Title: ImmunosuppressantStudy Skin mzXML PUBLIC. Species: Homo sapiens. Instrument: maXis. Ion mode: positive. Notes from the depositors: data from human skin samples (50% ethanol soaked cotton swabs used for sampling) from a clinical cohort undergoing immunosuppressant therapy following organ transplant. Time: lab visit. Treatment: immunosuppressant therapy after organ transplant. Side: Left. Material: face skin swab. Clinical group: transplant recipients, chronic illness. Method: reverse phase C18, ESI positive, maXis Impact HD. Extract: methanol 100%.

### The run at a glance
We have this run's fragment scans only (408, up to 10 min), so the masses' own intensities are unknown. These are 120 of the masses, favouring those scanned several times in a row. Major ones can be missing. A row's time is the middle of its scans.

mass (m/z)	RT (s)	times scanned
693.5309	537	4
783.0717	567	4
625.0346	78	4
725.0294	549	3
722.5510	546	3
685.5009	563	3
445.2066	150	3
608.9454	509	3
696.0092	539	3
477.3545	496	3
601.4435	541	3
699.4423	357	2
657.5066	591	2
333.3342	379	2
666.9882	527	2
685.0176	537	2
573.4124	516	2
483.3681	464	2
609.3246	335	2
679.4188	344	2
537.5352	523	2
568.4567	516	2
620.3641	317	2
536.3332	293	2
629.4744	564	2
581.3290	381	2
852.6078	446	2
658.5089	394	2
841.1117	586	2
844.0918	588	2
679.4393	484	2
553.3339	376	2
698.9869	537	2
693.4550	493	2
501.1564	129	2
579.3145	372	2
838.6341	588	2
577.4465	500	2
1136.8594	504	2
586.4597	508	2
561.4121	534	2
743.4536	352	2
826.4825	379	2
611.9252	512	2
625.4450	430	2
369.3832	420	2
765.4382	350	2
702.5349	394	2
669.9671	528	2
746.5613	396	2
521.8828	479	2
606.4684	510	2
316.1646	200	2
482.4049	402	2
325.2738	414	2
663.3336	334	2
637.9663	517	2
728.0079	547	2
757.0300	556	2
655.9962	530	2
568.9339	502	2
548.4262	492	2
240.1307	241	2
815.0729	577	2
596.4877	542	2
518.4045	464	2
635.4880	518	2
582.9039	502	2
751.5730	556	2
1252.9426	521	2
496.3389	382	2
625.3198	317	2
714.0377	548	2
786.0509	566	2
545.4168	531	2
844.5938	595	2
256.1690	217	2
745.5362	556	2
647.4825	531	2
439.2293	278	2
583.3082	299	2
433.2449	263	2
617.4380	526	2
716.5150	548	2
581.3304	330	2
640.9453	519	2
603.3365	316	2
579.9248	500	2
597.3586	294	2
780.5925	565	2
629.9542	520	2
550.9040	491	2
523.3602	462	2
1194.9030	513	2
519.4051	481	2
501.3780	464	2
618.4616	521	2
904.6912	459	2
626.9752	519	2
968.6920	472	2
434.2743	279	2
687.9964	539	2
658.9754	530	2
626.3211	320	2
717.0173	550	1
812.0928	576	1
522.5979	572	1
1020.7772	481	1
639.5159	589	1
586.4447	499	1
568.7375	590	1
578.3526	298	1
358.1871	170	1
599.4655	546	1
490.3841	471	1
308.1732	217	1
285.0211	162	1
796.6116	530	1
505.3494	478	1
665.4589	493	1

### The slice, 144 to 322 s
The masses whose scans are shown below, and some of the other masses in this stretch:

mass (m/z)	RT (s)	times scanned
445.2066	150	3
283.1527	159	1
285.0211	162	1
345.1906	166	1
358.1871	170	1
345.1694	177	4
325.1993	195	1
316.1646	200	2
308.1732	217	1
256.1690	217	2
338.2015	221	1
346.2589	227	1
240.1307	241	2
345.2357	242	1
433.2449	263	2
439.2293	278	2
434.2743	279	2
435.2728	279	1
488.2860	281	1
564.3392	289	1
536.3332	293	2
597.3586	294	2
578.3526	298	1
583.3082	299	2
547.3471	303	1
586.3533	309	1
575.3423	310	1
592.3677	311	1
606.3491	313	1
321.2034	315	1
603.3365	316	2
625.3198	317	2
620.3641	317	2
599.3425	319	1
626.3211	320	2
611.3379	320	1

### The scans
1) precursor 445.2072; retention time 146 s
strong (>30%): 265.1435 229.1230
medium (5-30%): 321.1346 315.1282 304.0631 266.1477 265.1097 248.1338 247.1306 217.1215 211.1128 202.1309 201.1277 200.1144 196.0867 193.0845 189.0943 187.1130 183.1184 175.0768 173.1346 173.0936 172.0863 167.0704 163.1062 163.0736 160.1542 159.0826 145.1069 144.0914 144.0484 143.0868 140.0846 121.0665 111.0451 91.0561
Ion formula C21H33O10+; adduct and structure open. This scan alone may not settle the call.

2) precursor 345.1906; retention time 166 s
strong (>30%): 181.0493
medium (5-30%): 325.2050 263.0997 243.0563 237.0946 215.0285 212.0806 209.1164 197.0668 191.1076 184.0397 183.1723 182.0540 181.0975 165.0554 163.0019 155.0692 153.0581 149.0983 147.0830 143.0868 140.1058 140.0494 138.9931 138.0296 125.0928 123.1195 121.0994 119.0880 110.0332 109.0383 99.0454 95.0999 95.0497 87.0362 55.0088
Tentative composition C17H29O7+.
Assigned peaks:
  95.0497: C6H7O+
  165.0554: C9H9O3+
  181.0493: C9H9O4+
  197.0668: C6H13O7+
  209.1164: C12H17O3+

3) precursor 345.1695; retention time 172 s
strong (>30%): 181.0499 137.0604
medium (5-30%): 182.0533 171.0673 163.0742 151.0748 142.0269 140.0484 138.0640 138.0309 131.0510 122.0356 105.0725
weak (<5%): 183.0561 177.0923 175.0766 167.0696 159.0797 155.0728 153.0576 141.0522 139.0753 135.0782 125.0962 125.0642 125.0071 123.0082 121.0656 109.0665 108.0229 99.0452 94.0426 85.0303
Likely formula C20H24O5 ([M+H]+, ion C20H25O5+).
Chance of each structure for C20H24O5 [M+H]+:
  3,4-Divanillyltetrahydrofuran, COc1cc(CC2COCC2Cc2ccc(O)c(OC)c2)ccc1O (19%)
  none of these (81%)
Assigned peaks:
  137.0604: C8H9O2+
  139.0753: C8H11O2+
  151.0748: C9H11O2+
  159.0797: C11H11O+
  181.0499: C9H9O4+

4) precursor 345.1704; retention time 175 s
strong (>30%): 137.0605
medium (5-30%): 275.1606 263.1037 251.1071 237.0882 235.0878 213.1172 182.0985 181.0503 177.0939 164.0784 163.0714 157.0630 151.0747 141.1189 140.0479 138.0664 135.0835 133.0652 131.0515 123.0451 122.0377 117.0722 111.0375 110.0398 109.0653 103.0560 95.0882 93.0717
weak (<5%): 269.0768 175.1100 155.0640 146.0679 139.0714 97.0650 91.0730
Likely formula C20H24O5 ([M+H]+, ion C20H25O5+).
Chance of each structure:
  3,4-Divanillyltetrahydrofuran, COc1cc(CC2COCC2Cc2ccc(O)c(OC)c2)ccc1O as [M+H]+ (11%)
  Secoisolariciresinol, COc1cc(CC(CO)C(CO)Cc2ccc(O)c(OC)c2)ccc1O as [M+H-H2O]+ (9%)
  none of these (80%)
Assigned peaks:
  97.0650: C6H9O+
  109.0653: C7H9O+
  123.0451: C7H7O2+
  133.0652: C9H9O+
  137.0605: C8H9O2+
  151.0747: C9H11O2+
  181.0503: C9H9O4+
  251.1071: C17H15O2+

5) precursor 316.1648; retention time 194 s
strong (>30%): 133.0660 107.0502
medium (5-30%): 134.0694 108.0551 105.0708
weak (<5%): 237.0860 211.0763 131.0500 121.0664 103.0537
Low-mass fragments fit 107.0502 C7H7O+, 105.0708 C8H9+. No confident formula. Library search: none.

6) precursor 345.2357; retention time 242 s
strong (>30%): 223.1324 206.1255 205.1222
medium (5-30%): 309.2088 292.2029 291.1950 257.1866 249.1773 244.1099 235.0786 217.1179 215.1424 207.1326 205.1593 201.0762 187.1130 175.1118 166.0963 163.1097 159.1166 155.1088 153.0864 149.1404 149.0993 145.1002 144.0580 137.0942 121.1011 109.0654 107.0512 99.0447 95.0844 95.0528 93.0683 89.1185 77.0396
Low-mass fragments fit 159.1166 C12H15+, 149.1404 C5H17N4O+, 121.1011 C9H13+, 109.0654 C7H9O+, 99.0447 C5H7O2+, 77.0396 C6H5+. No confident formula. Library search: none.

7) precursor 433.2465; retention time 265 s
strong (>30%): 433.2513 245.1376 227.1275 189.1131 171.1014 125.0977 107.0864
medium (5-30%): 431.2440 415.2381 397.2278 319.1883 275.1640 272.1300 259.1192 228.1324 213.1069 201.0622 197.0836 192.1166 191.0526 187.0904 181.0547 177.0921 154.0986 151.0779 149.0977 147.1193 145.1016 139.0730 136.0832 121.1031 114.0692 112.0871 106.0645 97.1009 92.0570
Precursor loses H2O to 415.2381. Low-mass fragments fit 145.1016 C11H13+, 107.0864 C8H11+, 106.0645 C7H8N+, 97.1009 C7H13+. Candidate ion formulas, none certain: C19H37N4O5S+ 0.09. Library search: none.

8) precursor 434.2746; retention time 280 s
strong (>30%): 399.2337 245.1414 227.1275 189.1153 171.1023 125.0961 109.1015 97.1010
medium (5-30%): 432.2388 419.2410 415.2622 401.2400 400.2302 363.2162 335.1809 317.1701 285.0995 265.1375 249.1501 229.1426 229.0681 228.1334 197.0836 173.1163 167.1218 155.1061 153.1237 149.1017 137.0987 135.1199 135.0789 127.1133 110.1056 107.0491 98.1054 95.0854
Low-mass fragments fit 171.1023 C9H15O3+, 109.1015 C8H13+, 97.1010 C7H13+, 95.0854 C7H11+. No confident formula. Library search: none.

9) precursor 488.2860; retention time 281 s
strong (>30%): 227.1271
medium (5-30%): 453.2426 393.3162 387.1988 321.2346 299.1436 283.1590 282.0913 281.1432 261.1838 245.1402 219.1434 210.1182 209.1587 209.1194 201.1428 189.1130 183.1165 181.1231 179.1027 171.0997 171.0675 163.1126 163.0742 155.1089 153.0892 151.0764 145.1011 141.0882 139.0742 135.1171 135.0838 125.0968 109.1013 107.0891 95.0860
Low-mass fragments fit 163.1126 C11H15O+, 151.0764 C9H11O2+, 145.1011 C11H13+, 135.1171 C10H15+, 125.0968 C8H13O+, 109.1013 C8H13+, 95.0860 C7H11+. No confident formula. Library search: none.

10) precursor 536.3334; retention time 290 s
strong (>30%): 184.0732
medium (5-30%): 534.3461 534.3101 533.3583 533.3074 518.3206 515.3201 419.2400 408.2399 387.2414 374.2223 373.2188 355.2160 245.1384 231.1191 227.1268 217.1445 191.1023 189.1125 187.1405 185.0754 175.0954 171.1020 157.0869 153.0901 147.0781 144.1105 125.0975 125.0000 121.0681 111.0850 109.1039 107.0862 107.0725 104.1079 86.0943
[M+H]+ of C26H50NO8P; a weak lead is CCCCCC=CCC=CCCCCCCCC(=O)OCC(COP(=O)([O-])OCC[N+](C)(C)C)OO or something close to it. Class: Glycerophospholipids.
Chance of each structure for C26H50NO8P [M+H]+:
  CCCCCC=CCC=CCCCCCCCC(=O)OCC(COP(=O)([O-])OCC[N+](C)(C)C)OO (5%)
  CCCCCC=CCC=CCCCCCCCC(=O)C(OP(=O)([O-])OCC[N+](C)(C)C)C(CO)OO (5%)
  none of these (90%)
Assigned peaks:
  104.1079: C5H14NO+
  107.0862: C8H11+
  125.0000: C2H6O4P+
  153.0901: C9H13O2+
  157.0869: C8H13O3+
  171.1020: C9H15O3+
  184.0732: C5H15NO4P+
  189.1125: C9H17O4+
  217.1445: C11H21O4+
  227.1268: C12H19O4+
  245.1384: C12H21O5+

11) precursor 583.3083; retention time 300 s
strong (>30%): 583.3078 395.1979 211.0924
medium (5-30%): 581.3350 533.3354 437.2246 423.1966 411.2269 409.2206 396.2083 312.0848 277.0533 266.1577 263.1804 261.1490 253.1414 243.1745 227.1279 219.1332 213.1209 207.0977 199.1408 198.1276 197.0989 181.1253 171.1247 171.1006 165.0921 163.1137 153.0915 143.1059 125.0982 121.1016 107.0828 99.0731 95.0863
Ion formula C28H48NaO11+; adduct and structure open. This scan alone may not settle the call.

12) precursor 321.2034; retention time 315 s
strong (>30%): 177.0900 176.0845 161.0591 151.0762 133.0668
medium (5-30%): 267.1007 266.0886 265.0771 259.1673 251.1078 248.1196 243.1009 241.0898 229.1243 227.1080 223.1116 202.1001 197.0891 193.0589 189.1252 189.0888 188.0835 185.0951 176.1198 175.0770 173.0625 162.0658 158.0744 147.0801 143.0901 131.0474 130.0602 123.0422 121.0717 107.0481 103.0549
Low-mass fragments fit 103.0549 C8H7+. No confident formula. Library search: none.

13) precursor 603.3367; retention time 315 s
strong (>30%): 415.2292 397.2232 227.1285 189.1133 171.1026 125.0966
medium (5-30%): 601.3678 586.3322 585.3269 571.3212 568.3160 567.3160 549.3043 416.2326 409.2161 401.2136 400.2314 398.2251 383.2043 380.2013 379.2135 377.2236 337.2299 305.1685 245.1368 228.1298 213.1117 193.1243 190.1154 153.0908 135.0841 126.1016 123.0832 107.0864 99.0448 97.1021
Tentative composition C30H51O12+. This scan alone may not settle the call.
Assigned peaks:
  97.1021: C7H13+
  99.0448: C5H7O2+
  107.0864: C8H11+
  125.0966: C8H13O+
  153.0908: C9H13O2+
  171.1026: C9H15O3+
  189.1133: C9H17O4+
  213.1117: C11H17O4+
  227.1285: C12H19O4+
  379.2135: C21H31O6+
  383.2043: C20H31O7+
  397.2232: C21H33O7+
  549.3043: C30H45O9+
  567.3160: C30H47O10+
  585.3269: C30H49O11+

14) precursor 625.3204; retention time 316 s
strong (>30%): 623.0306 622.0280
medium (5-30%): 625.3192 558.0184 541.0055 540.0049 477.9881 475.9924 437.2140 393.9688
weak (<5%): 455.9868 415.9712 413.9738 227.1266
Tentative composition C30H50NaO12+. This scan alone may not settle the call. Much of the strong signal is not assigned to this ion.

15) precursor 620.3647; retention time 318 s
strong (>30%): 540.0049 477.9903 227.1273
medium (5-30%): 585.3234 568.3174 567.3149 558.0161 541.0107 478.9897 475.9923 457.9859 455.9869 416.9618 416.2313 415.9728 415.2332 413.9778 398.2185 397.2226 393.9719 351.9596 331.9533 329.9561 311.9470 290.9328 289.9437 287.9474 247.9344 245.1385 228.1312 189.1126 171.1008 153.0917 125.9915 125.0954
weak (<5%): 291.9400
Ion formula C30H54NO12+; adduct and structure open. This scan alone may not settle the call. Much of the strong signal is not assigned to this ion.

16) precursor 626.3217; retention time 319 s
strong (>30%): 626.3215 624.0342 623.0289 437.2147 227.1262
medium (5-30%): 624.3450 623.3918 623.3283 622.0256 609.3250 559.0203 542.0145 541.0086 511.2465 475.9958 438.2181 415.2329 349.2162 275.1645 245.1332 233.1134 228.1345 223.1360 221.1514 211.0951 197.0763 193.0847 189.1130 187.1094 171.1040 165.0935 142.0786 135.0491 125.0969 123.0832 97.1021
Tentative composition C30H50NaO12+. The selected precursor is its M+1 isotope peak.

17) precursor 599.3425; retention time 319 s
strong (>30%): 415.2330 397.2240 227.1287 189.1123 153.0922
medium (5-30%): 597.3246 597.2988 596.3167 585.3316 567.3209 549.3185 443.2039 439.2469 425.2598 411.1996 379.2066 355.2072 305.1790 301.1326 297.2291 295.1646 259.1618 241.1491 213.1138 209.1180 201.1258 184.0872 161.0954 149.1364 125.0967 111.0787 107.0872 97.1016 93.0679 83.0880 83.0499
Low-mass fragments fit 125.0967 C8H13O+, 97.1016 C7H13+, 83.0499 C5H7O+. No confident formula. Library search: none.

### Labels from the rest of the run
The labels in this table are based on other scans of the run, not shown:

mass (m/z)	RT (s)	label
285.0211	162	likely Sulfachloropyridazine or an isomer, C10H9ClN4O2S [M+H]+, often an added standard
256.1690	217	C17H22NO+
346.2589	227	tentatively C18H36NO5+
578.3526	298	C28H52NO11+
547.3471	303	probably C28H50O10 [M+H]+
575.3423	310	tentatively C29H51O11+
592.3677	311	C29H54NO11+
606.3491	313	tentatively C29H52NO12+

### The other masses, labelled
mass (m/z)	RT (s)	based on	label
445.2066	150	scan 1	probably C21H33O10+
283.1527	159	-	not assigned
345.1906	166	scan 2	tentatively C17H29O7+
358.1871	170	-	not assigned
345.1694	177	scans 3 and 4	probably C20H24O5 [M+H]+
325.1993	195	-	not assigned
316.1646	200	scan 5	not assigned
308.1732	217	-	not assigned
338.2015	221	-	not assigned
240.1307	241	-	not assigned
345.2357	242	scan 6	not assigned
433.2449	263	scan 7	not assigned
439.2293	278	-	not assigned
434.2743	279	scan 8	not assigned
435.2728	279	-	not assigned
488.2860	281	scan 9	not assigned
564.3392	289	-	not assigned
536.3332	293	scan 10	tentatively CCCCCC=CCC=CCCCCCCCC(=O)OCC(COP(=O)([O-])OCC[N+](C)(C)C)OO or an isomer, C26H50NO8P [M+H]+
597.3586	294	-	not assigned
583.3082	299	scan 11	probably C28H48NaO11+
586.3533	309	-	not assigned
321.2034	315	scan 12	not assigned
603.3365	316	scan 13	tentatively C30H51O12+
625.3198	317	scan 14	tentatively C30H50NaO12+ (the spectrum may be mixed)
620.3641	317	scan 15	probably C30H54NO12+ (the spectrum may be mixed)
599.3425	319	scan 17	not assigned
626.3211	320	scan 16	perhaps an isotope peak of C30H50NaO12+
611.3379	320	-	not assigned